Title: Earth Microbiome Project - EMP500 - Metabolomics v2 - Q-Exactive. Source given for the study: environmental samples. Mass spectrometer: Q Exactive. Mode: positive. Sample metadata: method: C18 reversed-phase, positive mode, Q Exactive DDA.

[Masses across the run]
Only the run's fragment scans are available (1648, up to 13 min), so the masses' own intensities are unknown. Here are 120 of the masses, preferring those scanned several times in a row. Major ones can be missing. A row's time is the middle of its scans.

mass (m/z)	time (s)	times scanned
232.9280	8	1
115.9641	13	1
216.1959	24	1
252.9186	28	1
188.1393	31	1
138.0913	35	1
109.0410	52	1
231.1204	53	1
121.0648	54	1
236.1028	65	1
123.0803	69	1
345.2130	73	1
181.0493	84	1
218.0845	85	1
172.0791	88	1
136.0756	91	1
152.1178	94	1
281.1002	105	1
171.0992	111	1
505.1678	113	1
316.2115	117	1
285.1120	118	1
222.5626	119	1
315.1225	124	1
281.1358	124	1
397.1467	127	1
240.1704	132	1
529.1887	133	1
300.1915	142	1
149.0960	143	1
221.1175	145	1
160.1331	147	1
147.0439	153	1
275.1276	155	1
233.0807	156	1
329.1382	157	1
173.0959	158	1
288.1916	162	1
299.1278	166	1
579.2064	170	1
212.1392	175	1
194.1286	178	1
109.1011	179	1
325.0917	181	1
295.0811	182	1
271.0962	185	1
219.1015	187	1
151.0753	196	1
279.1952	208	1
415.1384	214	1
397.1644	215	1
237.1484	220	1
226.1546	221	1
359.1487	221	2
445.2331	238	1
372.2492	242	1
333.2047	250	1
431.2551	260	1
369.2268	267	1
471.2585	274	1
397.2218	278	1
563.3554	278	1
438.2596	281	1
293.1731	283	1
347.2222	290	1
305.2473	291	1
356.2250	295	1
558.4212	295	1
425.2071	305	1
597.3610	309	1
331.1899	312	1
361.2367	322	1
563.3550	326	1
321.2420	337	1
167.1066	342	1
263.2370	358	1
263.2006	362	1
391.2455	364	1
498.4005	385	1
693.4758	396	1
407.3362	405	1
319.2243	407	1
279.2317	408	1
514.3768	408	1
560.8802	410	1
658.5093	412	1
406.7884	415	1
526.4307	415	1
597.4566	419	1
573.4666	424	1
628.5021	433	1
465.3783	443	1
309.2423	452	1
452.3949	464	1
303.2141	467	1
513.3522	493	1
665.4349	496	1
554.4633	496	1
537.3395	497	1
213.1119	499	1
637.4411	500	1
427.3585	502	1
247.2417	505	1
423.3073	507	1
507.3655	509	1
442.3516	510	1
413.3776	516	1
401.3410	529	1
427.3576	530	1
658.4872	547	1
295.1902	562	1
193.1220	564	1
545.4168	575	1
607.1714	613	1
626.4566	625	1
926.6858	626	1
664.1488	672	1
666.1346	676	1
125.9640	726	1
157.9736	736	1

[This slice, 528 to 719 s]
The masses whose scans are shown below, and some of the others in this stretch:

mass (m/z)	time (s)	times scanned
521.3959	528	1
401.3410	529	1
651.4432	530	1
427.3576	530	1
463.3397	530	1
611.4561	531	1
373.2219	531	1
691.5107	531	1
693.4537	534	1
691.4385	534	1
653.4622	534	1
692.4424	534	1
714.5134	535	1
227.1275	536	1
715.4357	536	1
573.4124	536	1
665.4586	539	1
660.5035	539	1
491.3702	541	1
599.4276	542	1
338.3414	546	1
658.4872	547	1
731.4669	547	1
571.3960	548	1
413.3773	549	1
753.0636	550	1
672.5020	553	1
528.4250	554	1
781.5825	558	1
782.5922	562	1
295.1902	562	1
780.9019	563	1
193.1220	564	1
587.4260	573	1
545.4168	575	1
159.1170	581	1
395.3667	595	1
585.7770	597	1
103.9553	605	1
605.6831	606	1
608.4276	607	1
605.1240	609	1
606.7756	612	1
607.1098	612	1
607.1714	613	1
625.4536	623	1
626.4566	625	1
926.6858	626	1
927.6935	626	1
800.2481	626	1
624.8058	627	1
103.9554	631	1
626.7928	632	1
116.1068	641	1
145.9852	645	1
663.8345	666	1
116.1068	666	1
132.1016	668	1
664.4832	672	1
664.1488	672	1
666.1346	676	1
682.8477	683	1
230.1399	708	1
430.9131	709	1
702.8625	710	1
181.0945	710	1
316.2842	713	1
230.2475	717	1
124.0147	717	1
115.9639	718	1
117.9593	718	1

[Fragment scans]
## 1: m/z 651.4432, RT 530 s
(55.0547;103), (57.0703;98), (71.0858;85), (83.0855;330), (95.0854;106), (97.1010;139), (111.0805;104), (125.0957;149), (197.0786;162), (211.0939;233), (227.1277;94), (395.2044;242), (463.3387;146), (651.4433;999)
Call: Tentative composition C35H64NaO9+.

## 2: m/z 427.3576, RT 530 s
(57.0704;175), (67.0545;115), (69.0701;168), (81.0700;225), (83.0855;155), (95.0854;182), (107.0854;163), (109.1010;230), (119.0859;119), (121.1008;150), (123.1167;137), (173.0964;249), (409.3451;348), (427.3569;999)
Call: Tentative composition C29H47O2+. This scan alone may not settle the call. Confidence 0.85.

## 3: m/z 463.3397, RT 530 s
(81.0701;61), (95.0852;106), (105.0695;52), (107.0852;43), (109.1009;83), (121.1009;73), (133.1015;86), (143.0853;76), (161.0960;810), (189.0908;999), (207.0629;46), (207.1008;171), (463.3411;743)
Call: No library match. No confident formula. By mass alone: 143.0853 C11H11+, 133.1015 C10H13+, 121.1009 C9H13+, 109.1009 C8H13+, 95.0852 C7H11+.

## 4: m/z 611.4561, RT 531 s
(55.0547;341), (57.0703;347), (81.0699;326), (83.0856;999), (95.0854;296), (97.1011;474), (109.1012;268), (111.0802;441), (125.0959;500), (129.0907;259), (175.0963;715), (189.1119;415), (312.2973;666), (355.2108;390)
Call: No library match. No confident formula. By mass alone: 125.0959 C8H13O+, 111.0802 C7H11O+, 97.1011 C7H13+, 83.0856 C6H11+, 57.0703 C4H9+.

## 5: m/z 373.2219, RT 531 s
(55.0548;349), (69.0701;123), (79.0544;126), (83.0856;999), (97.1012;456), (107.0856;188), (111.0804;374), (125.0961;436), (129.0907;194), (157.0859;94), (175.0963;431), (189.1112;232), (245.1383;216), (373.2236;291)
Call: Peaks explained: 97.1012 C7H13+, 83.0856 C6H11+. Tentative composition C19H33O7+. Confidence 0.88.

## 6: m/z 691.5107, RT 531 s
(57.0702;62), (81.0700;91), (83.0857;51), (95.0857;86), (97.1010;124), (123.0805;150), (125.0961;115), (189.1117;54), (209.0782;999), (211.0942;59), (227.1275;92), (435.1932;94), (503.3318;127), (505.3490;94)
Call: Ion C39H72NaO8+, likely [M+Na]+ of C39H72O8; structure open. This scan alone may not settle the call. Confidence 0.87.

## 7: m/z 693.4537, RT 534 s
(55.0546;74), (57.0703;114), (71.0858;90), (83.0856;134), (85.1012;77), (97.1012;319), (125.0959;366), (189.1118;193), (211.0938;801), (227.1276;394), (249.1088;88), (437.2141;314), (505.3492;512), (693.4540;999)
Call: Tentative composition C37H66NaO10+.

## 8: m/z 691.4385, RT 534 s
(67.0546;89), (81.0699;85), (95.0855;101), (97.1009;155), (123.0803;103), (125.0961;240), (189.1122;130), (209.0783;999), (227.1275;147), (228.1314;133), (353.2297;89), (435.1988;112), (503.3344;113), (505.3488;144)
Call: Tentative composition C37H64NaO10+. This ion alone may not settle the call. Confidence 0.72.

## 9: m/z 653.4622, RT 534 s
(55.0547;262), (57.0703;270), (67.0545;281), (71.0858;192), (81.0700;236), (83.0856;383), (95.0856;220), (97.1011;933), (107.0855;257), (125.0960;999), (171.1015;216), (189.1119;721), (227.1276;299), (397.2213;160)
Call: Tentative composition C37H65O9+. Confidence 0.77.

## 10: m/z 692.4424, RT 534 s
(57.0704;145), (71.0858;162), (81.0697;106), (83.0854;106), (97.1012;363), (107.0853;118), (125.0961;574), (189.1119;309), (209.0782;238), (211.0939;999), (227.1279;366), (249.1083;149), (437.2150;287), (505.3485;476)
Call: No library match. No confident formula. By mass alone: 125.0961 C8H13O+, 107.0853 C8H11+, 97.1012 C7H13+, 71.0858 C5H11+, 57.0704 C4H9+.

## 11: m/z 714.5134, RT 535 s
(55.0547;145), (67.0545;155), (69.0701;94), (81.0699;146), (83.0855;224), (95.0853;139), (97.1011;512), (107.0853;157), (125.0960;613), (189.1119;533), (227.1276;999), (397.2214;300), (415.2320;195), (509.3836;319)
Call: Assigned ions: 227.1276 C12H19O4+, 125.0960 C8H13O+. Tentative composition C39H72NO10+.

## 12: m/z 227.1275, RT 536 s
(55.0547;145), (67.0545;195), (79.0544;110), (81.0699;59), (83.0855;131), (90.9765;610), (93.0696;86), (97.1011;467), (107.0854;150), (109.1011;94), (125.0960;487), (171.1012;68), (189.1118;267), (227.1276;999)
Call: The ion is C12H19O4+. Confidence 0.99.

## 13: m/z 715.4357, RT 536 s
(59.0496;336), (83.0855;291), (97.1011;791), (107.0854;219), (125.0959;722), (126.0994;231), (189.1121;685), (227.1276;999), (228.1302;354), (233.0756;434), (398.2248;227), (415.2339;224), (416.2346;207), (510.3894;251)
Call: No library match. No confident formula. By mass alone: 125.0959 C8H13O+, 107.0854 C8H11+, 97.1011 C7H13+, 83.0855 C6H11+, 59.0496 C3H7O+.

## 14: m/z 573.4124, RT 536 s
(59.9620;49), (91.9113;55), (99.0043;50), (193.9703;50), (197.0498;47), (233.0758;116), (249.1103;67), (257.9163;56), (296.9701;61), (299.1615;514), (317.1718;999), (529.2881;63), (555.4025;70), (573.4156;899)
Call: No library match. Ranked ion formulas (unconfirmed): C33H58NaO6+ 0.11.

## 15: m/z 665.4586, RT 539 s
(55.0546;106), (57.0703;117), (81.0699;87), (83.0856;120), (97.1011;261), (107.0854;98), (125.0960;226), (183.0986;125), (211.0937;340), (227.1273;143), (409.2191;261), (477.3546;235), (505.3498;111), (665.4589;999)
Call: Tentative composition C36H66NaO9+.

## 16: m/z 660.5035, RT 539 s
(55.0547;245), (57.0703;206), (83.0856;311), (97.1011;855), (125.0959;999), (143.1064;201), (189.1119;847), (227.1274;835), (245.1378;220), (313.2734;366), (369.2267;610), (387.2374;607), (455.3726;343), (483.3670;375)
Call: Fragments: 189.1119 C9H17O4+, 125.0959 C8H13O+, 97.1011 C7H13+. Tentative composition C36H70NO9+.

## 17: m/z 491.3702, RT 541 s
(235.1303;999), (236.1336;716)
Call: Tentative composition C28H52NaO5+. Confidence 0.54.

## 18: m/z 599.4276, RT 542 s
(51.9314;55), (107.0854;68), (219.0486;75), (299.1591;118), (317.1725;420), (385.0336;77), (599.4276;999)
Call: Fragments: 317.1725 C17H26NaO4+, 107.0854 C8H11+. Tentative composition C35H60NaO6+. Confidence 0.88.

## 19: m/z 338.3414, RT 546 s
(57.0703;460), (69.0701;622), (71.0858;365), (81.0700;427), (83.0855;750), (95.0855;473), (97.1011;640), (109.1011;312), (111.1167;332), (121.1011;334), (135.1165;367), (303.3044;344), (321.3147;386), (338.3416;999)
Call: Ion C22H44NO+, likely [M+H]+ of C22H43NO; structure open. Confidence 0.95. Likely class: Fatty Acyls.

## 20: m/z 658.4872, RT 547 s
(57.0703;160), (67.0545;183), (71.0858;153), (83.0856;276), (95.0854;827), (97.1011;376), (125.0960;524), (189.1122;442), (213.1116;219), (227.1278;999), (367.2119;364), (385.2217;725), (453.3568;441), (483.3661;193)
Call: Tentative composition C36H68NO9+.

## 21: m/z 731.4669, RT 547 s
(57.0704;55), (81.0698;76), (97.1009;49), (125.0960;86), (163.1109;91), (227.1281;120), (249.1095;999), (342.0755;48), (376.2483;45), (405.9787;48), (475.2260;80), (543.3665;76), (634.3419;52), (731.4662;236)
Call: Tentative composition C40H68NaO10+. This ion alone may not settle the call. Confidence 0.51.

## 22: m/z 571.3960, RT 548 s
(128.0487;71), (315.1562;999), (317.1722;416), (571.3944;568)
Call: Tentative composition C33H56NaO6+. Confidence 0.88.

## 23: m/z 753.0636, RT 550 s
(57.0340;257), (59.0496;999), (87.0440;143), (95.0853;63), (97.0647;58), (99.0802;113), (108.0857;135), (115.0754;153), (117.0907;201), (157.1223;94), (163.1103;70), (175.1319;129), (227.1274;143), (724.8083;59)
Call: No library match. No confident formula. By mass alone: 117.0907 C6H13O2+, 115.0754 C6H11O2+, 99.0802 C6H11O+, 87.0440 C4H7O2+, 59.0496 C3H7O+.

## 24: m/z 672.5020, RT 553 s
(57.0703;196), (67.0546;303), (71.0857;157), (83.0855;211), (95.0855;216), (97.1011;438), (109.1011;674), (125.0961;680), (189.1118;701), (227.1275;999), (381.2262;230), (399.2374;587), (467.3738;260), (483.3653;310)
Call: Tentative composition C37H70NO9+.

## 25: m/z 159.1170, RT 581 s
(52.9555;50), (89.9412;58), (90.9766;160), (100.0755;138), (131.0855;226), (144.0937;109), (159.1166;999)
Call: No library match. No confident formula. Neutral losses: C2H4 to 131.0855. By mass alone: 131.0855 C10H11+.

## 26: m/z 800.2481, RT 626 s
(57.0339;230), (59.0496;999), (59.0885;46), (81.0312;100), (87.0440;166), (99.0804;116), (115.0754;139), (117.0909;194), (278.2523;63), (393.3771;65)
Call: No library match. No confident formula. By mass alone: 117.0909 C6H13O2+, 115.0754 C6H11O2+, 87.0440 C4H7O2+, 59.0496 C3H7O+, 57.0339 C3H5O+.

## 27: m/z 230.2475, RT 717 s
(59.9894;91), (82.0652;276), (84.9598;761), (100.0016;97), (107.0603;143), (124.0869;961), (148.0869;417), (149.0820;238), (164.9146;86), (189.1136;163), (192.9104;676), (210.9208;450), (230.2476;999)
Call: Tentative composition C14H32NO+.

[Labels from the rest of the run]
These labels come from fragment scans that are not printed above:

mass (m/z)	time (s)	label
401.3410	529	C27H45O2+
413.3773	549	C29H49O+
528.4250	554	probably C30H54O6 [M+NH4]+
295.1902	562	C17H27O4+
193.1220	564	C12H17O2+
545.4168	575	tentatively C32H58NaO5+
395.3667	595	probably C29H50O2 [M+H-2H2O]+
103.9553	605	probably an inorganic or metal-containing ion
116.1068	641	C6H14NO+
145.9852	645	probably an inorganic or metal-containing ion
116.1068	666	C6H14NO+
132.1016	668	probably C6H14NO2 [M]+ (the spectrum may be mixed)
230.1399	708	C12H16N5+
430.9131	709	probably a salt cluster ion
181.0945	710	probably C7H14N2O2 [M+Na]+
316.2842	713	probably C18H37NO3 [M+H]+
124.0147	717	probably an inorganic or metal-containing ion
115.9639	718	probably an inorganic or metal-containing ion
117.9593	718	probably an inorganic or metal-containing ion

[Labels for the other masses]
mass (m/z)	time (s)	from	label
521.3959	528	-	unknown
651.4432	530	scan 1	tentatively C35H64NaO9+
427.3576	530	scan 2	tentatively C29H47O2+
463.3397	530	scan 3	unknown
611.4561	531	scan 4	unknown
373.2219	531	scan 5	tentatively C19H33O7+
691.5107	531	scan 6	probably C39H72O8 [M+Na]+
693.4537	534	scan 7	tentatively C37H66NaO10+
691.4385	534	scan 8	tentatively C37H64NaO10+
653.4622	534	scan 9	tentatively C37H65O9+
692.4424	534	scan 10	unknown
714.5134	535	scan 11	tentatively C39H72NO10+
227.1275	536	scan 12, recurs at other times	C12H19O4+ (perhaps background, or a peak's tail)
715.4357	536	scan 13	unknown
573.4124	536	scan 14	unknown
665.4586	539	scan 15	tentatively C36H66NaO9+
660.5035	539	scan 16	tentatively C36H70NO9+
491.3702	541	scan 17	tentatively C28H52NaO5+
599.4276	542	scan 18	tentatively C35H60NaO6+
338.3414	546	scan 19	probably C22H43NO [M+H]+
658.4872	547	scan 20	tentatively C36H68NO9+
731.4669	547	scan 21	tentatively C40H68NaO10+
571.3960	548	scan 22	tentatively C33H56NaO6+
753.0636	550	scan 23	unknown
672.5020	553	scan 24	tentatively C37H70NO9+
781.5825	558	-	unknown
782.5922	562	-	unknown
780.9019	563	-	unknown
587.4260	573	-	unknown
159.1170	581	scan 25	unknown
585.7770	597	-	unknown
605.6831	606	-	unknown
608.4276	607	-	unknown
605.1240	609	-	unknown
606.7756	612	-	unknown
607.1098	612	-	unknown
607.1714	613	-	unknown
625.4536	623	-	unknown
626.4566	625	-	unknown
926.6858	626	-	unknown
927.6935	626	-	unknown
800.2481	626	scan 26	unknown
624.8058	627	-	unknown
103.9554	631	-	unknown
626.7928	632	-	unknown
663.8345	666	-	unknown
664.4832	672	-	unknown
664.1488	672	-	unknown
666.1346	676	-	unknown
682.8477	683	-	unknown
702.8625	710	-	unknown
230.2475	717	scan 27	tentatively C14H32NO+